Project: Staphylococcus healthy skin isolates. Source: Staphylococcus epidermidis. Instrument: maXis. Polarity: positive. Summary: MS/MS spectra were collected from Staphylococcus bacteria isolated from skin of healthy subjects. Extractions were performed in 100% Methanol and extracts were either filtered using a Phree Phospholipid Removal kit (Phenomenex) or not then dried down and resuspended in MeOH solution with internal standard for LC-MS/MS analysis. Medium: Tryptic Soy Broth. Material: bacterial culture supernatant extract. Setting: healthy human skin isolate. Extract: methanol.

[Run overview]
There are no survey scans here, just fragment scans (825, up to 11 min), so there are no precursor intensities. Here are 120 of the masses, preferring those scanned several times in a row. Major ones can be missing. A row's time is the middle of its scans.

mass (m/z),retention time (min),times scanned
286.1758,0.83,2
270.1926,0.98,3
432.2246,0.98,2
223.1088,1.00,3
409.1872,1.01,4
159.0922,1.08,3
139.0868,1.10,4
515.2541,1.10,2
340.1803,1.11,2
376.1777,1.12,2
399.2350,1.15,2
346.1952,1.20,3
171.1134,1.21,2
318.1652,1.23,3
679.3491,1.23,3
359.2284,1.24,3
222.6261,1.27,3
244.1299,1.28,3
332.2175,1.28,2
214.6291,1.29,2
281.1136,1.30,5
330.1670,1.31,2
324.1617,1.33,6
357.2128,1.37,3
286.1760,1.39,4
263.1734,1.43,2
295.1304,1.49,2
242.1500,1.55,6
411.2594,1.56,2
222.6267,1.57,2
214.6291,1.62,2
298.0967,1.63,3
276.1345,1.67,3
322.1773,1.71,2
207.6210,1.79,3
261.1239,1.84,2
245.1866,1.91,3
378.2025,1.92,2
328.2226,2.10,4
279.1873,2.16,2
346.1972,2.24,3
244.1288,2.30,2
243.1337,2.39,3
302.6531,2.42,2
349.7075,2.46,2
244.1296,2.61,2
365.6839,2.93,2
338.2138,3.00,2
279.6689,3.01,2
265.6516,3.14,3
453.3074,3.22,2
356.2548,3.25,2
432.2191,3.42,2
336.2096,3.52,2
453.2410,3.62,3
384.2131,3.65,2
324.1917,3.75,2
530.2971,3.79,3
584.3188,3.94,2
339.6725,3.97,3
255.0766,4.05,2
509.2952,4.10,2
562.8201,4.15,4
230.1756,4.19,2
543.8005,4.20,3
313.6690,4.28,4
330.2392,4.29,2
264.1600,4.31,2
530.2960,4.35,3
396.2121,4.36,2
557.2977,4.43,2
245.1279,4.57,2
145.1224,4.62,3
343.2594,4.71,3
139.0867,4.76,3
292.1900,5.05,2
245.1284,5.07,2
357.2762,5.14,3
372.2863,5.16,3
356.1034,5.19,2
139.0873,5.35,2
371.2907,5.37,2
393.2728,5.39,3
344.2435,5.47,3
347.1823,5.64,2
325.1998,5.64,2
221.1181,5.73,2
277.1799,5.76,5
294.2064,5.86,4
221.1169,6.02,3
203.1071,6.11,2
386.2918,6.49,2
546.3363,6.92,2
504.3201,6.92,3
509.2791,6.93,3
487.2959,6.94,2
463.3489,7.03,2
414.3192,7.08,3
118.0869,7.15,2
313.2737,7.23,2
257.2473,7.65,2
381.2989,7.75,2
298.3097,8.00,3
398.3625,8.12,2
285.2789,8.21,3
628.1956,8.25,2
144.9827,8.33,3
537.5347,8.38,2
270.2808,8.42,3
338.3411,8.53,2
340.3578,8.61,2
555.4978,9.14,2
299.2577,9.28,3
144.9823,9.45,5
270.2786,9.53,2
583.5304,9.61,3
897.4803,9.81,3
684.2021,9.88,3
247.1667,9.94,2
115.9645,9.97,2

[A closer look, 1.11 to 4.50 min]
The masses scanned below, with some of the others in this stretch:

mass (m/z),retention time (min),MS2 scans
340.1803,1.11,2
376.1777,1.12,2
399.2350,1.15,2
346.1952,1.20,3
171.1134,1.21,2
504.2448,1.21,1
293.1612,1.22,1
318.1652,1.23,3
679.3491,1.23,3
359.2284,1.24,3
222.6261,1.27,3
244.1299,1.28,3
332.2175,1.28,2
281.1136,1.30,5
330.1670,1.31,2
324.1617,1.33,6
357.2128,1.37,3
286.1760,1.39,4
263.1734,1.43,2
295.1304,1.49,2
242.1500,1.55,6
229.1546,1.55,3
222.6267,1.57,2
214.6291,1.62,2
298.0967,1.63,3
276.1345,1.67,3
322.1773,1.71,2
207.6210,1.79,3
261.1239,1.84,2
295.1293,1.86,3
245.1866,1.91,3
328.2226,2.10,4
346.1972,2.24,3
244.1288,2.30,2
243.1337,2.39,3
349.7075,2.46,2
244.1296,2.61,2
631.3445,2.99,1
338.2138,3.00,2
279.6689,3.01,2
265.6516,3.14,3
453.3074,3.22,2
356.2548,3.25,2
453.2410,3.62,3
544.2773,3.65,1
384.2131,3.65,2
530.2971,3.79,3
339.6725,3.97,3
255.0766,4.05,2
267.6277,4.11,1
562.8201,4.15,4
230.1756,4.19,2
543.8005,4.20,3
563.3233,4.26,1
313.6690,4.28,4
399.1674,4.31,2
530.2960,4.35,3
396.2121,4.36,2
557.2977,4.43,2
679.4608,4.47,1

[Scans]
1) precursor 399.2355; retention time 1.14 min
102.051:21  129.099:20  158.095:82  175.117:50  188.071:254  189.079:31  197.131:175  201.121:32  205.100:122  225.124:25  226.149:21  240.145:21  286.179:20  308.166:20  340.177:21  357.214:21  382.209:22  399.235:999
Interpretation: Tentative formulas, best first: C22H31N4O3+, score 0.21. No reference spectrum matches.

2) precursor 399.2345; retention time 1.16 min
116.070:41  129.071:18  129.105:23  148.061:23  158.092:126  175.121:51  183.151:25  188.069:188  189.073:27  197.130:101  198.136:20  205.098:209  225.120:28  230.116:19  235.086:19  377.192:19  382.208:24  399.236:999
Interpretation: Neutral losses: NH3 to 382.208. Fragments with one fitting formula: 116.070 C5H10NO2+. No formula scored well. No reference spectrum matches.

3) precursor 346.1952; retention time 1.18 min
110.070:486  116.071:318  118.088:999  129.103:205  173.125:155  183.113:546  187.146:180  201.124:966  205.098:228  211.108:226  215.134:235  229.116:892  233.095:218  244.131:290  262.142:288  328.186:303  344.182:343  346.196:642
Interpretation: C15H28N3O6+; most likely C15H27N3O6 as [M+H]+. No structure assigned.
Possible structures for C15H27N3O6 [M+H]+ (probability): Glu-Val-Val, CC(C)C(NC(=O)C(NC(=O)C(N)CCC(=O)O)C(C)C)C(=O)O, p=0.36; other, p=0.64
Peaks: m/z 110.070 C5H8N3+; m/z 116.071 C5H10NO2+; m/z 118.088 C5H12NO2+; m/z 129.103 C6H13N2O+; m/z 183.113 C9H15N2O2+; m/z 187.146 C9H19N2O2+; m/z 201.124 C9H17N2O3+; m/z 211.108 C10H15N2O3+; m/z 229.116 C10H17N2O4+; m/z 244.131 C10H18N3O4+; m/z 328.186 C15H26N3O5+ loss of H2O; m/z 346.196 precursor

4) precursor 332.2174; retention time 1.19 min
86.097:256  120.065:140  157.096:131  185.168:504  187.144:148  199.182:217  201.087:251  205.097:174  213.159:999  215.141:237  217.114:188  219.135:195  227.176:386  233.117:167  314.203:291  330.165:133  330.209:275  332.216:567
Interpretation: C15H30N3O5+; most likely C15H29N3O5 as [M+H]+. No structure assigned. A better scan would help confirm this.
Possible structures for C15H29N3O5 [M+H]+ (probability): Leu-Val-Thr, CC(C)CC(N)C(=O)NC(C(=O)NC(C(=O)O)C(C)O)C(C)C, p=0.11; Ile-Val-Thr, CCC(C)C(N)C(=O)NC(C(=O)NC(C(=O)O)C(C)O)C(C)C, p=0.06; other, p=0.83
Peaks: m/z 86.097 C5H12N+; m/z 120.065 C4H10NO3+; m/z 157.096 C7H13N2O2+; m/z 187.144 C9H19N2O2+; m/z 199.182 C11H23N2O+; m/z 201.087 C8H13N2O4+; m/z 213.159 C11H21N2O2+; m/z 227.176 C12H23N2O2+

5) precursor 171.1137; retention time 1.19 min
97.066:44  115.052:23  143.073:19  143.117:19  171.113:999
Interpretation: Tentative composition C8H15N2O2+. May be an in-source fragment.
Peaks: m/z 97.066 C6H9O+ loss of C2H6N2O; m/z 115.052 C4H7N2O2+ loss of C4H8; m/z 143.117 C7H15N2O+ loss of CO; m/z 171.113 precursor

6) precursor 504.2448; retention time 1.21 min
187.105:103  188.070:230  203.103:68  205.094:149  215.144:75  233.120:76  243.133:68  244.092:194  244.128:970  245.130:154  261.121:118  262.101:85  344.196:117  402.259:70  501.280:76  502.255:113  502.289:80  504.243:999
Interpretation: C24H34N5O7+; most likely C24H33N5O7 as [M+H]+. No structure assigned. A better scan would help confirm this.
Possible structures for C24H33N5O7 [M+H]+ (probability): NC(=O)CCC(NC(=O)C1CCCN1C(=O)C(Cc1ccc(O)cc1)NC(=O)C1CCCN1)C(=O)O (in silico), p=0.13; other, p=0.87
Peaks: m/z 188.070 C11H10NO2+; m/z 203.103 C8H15N2O4+; m/z 205.094 C6H13N4O4+; m/z 215.144 C15H19O+; m/z 243.133 C11H19N2O4+; m/z 244.092 C9H14N3O5+; m/z 244.128 C10H18N3O4+; m/z 262.101 C9H16N3O6+; m/z 504.243 precursor

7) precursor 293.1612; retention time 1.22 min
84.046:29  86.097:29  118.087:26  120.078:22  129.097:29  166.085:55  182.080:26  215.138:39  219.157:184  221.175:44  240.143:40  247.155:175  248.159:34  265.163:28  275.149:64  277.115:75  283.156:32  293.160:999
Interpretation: Tentative composition C14H21N4O3+.
Peaks: m/z 84.046 C4H6NO+; m/z 86.097 C5H12N+; m/z 118.087 C5H12NO2+; m/z 120.078 C3H10N3O2+; m/z 182.080 C9H12NO3+; m/z 215.138 C10H19N2O3+ loss of C4H2N2; m/z 221.175 C12H21N4+ loss of C2O3; m/z 247.155 C13H19N4O+ loss of CH2O2; m/z 265.163 C13H21N4O2+ loss of CO; m/z 275.149 C14H19N4O2+ loss of H2O; m/z 293.160 precursor

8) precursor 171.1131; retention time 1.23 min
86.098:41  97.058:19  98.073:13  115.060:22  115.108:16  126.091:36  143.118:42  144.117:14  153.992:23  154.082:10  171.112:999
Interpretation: Tentative composition C8H15N2O2+. May be an in-source fragment.

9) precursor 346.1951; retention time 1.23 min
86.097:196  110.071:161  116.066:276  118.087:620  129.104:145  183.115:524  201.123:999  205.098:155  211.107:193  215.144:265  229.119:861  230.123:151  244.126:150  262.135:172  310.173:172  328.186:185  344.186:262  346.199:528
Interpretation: [M+H]+ of C15H27N3O6; a weak lead is Glu-Val-Val, CC(C)C(NC(=O)C(NC(=O)C(N)CCC(=O)O)C(C)C)C(=O)O or something close to it.
Possible structures for C15H27N3O6 [M+H]+ (probability): Glu-Val-Val, CC(C)C(NC(=O)C(NC(=O)C(N)CCC(=O)O)C(C)C)C(=O)O, p=0.36; other, p=0.64
Peaks: m/z 86.097 C5H12N+; m/z 110.071 C5H8N3+; m/z 118.087 C5H12NO2+; m/z 129.104 C6H13N2O+; m/z 183.115 C14H15+; m/z 201.123 C9H17N2O3+; m/z 211.107 C10H15N2O3+; m/z 229.119 C10H17N2O4+; m/z 310.173 C15H24N3O4+ loss of 2 H2O; m/z 328.186 C15H26N3O5+ loss of H2O; m/z 346.199 precursor

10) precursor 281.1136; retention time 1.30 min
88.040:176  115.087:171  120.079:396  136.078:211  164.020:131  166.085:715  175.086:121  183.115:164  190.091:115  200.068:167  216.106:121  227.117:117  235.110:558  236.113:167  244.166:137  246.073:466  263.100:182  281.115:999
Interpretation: [M+H]+ of C13H16N2O5: Asp-Phe, NC(CC(=O)O)C(=O)NC(Cc1ccccc1)C(=O)O, or an isomer much like it.
Peaks: m/z 88.040 C3H6NO2+; m/z 115.087 C5H11N2O+; m/z 120.079 C8H10N+; m/z 166.085 C9H12NO2+; m/z 175.086 C10H11N2O+; m/z 183.115 C9H15N2O2+ loss of C4H2O3; m/z 235.110 C12H15N2O3+ loss of CH2O2; m/z 246.073 C13H12NO4+ loss of H2O + NH3; m/z 263.100 C13H15N2O4+ loss of H2O; m/z 281.115 precursor

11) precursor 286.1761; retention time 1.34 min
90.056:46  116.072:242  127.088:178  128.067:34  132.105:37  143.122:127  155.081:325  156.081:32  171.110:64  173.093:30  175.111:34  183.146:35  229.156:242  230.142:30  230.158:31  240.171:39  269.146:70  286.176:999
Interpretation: C13H24N3O4+; most likely C13H23N3O4 as [M+H]+. No structure assigned. Likely class: Polypeptides.
Possible structures for C13H23N3O4 [M+H]+ (probability): Gly-Pro-Ile, CCC(C)C(NC(=O)C1CCCN1C(=O)CN)C(=O)O, p=0.20; Gly-Pro-Leu, CC(C)CC(NC(=O)C1CCCN1C(=O)CN)C(=O)O, p=0.17; other, p=0.63
Peaks: m/z 90.056 C3H8NO2+; m/z 116.072 C5H10NO2+; m/z 127.088 C6H11N2O+; m/z 155.081 C7H11N2O2+; m/z 156.081 C11H10N+; m/z 173.093 C7H13N2O3+; m/z 175.111 C12H15O+; m/z 229.156 C11H21N2O3+ loss of C2H3NO; m/z 240.171 C12H22N3O2+ loss of CH2O2; m/z 269.146 C13H21N2O4+ loss of NH3; m/z 286.176 precursor

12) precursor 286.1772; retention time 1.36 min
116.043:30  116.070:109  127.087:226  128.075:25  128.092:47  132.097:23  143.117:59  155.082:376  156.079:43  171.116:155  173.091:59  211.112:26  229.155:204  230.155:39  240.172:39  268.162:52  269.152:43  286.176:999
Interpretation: C13H24N3O4+; most likely C13H23N3O4 as [M+H]+. No structure assigned. Likely class: Polypeptides.
Possible structures for C13H23N3O4 [M+H]+ (probability): Gly-Pro-Ile, CCC(C)C(NC(=O)C1CCCN1C(=O)CN)C(=O)O, p=0.20; Gly-Pro-Leu, CC(C)CC(NC(=O)C1CCCN1C(=O)CN)C(=O)O, p=0.17; other, p=0.63
Peaks: m/z 116.070 C5H10NO2+; m/z 127.087 C6H11N2O+; m/z 143.117 C7H15N2O+; m/z 155.082 C7H11N2O2+; m/z 173.091 C7H13N2O3+; m/z 229.155 C11H21N2O3+ loss of C2H3NO; m/z 240.172 C12H22N3O2+ loss of CH2O2; m/z 268.162 C13H22N3O3+ loss of H2O; m/z 269.152 C13H21N2O4+ loss of NH3; m/z 286.176 precursor

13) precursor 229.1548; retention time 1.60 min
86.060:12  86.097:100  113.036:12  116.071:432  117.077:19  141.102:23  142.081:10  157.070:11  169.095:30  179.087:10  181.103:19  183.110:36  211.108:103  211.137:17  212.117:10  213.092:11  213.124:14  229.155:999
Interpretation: C11H21N2O3+; most likely C11H20N2O3 as [M+H]+. No structure assigned. Likely class: Carboxylic acids and derivatives.
Peaks: m/z 86.097 C5H12N+; m/z 116.071 C5H10NO2+; m/z 141.102 C7H13N2O+ loss of C4H8O2; m/z 229.155 precursor

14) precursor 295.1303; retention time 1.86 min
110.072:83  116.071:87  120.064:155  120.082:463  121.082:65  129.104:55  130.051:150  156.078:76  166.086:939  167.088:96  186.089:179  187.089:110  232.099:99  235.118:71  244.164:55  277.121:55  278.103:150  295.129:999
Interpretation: [M+H]+ of C14H18N2O5: Glutamylphenylalanine, NC(CCC(=O)NC(Cc1ccccc1)C(=O)O)C(=O)O. Likely class: Carboxylic acids and derivatives.
Possible structures for C14H18N2O5 [M+H]+ (probability): Glutamylphenylalanine, NC(CCC(=O)NC(Cc1ccccc1)C(=O)O)C(=O)O, p=1.00; other, p=0.00
Peaks: m/z 116.071 C5H10NO2+; m/z 120.064 C4H10NO3+; m/z 120.082 C8H10N+ phenylalanine immonium; m/z 130.051 C5H8NO3+ from *C(=O)CCC(N)C(=O)O; m/z 166.086 C9H12NO2+ from *NC(Cc1ccccc1)C(=O)O; m/z 186.089 C12H12NO+; m/z 232.099 C13H14NO3+ loss of CH5NO2; m/z 277.121 C14H17N2O4+ loss of H2O; m/z 278.103 C14H16NO5+ loss of NH3; m/z 295.129 precursor

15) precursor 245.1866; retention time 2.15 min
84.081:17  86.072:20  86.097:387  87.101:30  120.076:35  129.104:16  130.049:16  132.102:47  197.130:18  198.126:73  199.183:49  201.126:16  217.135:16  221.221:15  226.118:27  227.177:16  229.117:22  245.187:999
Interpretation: C12H25N2O3+; most likely C12H24N2O3 as [M+H]+. No structure assigned. Likely class: Carboxylic acids and derivatives.
Possible structures for C12H24N2O3 [M+H]+ (probability): Leucylleucine, CC(C)CC(N)C(=O)NC(CC(C)C)C(=O)O, p=0.21; H-Leu-Ile-OH, CCC(C)C(NC(=O)C(N)CC(C)C)C(=O)O, p=0.08; 2-(2-aminohexanoylamino)-4-methylpentanoic acid, CCCCC(N)C(=O)NC(CC(C)C)C(=O)O, p=0.04; other, p=0.67
Peaks: m/z 84.081 C5H10N+; m/z 86.097 C5H12N+; m/z 129.104 C6H13N2O+; m/z 130.049 C5H8NO3+; m/z 132.102 C6H14NO2+; m/z 197.130 C10H17N2O2+; m/z 227.177 C12H23N2O2+ loss of H2O; m/z 245.187 precursor

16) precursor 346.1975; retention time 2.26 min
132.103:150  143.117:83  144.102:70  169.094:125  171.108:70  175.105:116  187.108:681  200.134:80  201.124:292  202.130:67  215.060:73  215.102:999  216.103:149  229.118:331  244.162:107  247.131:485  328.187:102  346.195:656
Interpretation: C15H28N3O6+; most likely C15H27N3O6 as [M+H]+. No structure assigned. Likely class: Polypeptides.
Peaks: m/z 132.103 C6H14NO2+; m/z 143.117 C7H15N2O+; m/z 144.102 C7H14NO2+; m/z 187.108 C8H15N2O3+; m/z 201.124 C9H17N2O3+; m/z 215.102 C9H15N2O4+; m/z 229.118 C10H17N2O4+; m/z 244.162 C11H22N3O3+; m/z 328.187 C15H26N3O5+ loss of H2O; m/z 346.195 precursor

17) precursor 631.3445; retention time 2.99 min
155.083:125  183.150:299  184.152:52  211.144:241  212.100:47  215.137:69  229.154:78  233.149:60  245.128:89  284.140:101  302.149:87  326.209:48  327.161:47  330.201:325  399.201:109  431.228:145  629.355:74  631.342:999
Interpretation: C31H47N6O8+; most likely C31H46N6O8 as [M+H]+. No structure assigned. Likely class: Polypeptides.
Peaks: m/z 155.083 C7H11N2O2+; m/z 183.150 C10H19N2O+; m/z 211.144 C11H19N2O2+; m/z 229.154 C11H21N2O3+; m/z 245.128 C14H17N2O2+; m/z 631.342 precursor

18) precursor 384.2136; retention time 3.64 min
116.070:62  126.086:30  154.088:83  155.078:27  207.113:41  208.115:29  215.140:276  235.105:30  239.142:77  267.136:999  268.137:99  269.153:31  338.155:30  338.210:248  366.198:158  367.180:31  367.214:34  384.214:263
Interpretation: C18H30N3O6+; most likely C18H29N3O6 as [M+H]+. No structure assigned.
Peaks: m/z 116.070 C5H10NO2+; m/z 207.113 C11H15N2O2+; m/z 239.142 C17H19O+; m/z 338.210 C17H28N3O4+ loss of CH2O2; m/z 366.198 C18H28N3O5+ loss of H2O; m/z 384.214 precursor

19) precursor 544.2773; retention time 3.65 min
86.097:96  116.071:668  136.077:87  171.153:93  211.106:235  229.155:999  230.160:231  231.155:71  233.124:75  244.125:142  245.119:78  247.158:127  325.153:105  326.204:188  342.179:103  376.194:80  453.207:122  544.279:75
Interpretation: Fragments with one fitting formula: 116.071 C5H10NO2+, 86.097 C5H12N+. No formula scored well. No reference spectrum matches.

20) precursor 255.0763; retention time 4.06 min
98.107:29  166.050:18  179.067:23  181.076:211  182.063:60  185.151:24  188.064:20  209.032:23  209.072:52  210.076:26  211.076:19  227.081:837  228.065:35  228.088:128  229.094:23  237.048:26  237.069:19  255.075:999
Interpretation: C14H11N2O3+; most likely C14H10N2O3 as [M+H]+. No structure assigned.
Possible structures for C14H10N2O3 [M+H]+ (probability): 9H-Pyrido(3,4-b)indole-3-carboxylic acid, 1-acetyl-, CC(=O)c1nc(C(=O)O)cc2c1[nH]c1ccccc12, p=0.15; O=C(O)c1cc2c([nH]c3ccccc32)c(C=CO)n1 (in silico), p=0.10; other, p=0.75
Peaks: m/z 181.076 C12H9N2+ loss of C2H2O3; m/z 209.072 C13H9N2O+ loss of CH2O2; m/z 227.081 C13H11N2O2+ loss of CO; m/z 228.065 C13H10NO3+ loss of HCN; m/z 255.075 precursor

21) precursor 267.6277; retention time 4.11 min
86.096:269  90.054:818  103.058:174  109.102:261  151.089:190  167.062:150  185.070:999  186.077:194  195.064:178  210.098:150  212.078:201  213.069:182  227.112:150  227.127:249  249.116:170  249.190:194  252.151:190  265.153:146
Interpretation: No formula scored well. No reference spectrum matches.

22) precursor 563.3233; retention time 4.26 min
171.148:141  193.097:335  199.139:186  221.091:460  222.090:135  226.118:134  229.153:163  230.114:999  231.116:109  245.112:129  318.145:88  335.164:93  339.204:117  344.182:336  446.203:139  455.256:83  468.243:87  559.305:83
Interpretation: No formula scored well. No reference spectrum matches.

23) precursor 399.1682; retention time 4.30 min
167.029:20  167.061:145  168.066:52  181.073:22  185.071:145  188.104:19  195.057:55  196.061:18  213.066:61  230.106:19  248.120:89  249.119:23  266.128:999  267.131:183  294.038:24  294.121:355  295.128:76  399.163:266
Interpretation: C20H23N4O5+; most likely C20H22N4O5 as [M+H]+. No structure assigned.
Possible structures for C20H22N4O5 [M+H]+ (probability): CC(C)C(NC(=O)c1cc2c(cn1)[nH]c1ccccc12)C(=O)NC(CO)C(=O)O (in silico), p=0.22; other, p=0.78
Peaks: m/z 167.061 C11H7N2+; m/z 185.071 C11H9N2O+; m/z 195.057 C12H7N2O+; m/z 213.066 C12H9N2O2+; m/z 248.120 C16H14N3+; m/z 266.128 C16H16N3O+; m/z 295.128 C14H19N2O5+; m/z 399.163 precursor

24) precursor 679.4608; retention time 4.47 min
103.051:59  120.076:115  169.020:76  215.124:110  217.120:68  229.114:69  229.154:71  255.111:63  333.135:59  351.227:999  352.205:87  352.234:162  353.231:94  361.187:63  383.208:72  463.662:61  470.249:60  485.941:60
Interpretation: Tentative composition C34H64N4NaO8+. Another ion of the same compound would help confirm this.
Peaks: m/z 120.076 C3H10N3O2+

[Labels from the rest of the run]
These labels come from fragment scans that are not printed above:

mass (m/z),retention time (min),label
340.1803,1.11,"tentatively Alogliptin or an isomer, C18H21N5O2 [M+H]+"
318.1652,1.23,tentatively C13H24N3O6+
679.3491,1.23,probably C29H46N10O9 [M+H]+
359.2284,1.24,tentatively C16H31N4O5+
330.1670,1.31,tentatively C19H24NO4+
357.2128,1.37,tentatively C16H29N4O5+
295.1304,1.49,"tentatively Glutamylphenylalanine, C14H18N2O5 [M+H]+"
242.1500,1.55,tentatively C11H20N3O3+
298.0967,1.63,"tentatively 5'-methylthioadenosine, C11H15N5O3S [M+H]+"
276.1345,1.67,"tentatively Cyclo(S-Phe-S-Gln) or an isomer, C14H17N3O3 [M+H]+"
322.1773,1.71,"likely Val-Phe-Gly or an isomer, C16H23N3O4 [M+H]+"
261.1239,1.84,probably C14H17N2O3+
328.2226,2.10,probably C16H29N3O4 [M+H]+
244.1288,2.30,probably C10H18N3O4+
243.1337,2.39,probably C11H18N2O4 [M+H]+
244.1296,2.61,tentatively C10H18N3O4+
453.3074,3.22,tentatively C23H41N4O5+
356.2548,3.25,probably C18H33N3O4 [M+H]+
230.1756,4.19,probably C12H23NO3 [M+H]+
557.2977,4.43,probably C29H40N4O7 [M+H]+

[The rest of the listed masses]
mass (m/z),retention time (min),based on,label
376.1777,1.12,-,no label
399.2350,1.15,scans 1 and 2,no label
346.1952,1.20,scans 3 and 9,"tentatively Glu-Val-Val or an isomer, C15H27N3O6 [M+H]+"
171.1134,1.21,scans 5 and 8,tentatively C8H15N2O2+
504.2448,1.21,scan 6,probably C24H33N5O7 [M+H]+
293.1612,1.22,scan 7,tentatively C14H21N4O3+
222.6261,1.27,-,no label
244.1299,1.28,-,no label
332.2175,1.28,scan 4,probably C15H29N3O5 [M+H]+
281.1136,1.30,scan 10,"Asp-Phe or an isomer, C13H16N2O5 [M+H]+"
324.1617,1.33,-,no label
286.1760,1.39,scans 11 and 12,probably C13H23N3O4 [M+H]+
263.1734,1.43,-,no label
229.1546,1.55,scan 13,probably C11H20N2O3 [M+H]+
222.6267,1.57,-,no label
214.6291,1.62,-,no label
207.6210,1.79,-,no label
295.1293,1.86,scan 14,"Glutamylphenylalanine, C14H18N2O5 [M+H]+"
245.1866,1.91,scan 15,probably C12H24N2O3 [M+H]+
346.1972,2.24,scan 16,probably C15H27N3O6 [M+H]+
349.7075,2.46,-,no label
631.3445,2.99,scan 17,probably C31H46N6O8 [M+H]+
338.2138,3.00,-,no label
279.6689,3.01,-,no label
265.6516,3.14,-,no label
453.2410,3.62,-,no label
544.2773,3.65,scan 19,no label
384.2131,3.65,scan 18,probably C18H29N3O6 [M+H]+
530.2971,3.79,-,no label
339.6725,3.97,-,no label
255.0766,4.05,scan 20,probably C14H10N2O3 [M+H]+
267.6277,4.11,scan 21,no label
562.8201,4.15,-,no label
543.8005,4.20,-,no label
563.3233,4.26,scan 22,no label
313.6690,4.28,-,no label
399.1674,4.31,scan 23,probably C20H22N4O5 [M+H]+
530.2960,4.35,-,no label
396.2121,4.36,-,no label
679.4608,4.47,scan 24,tentatively C34H64N4NaO8+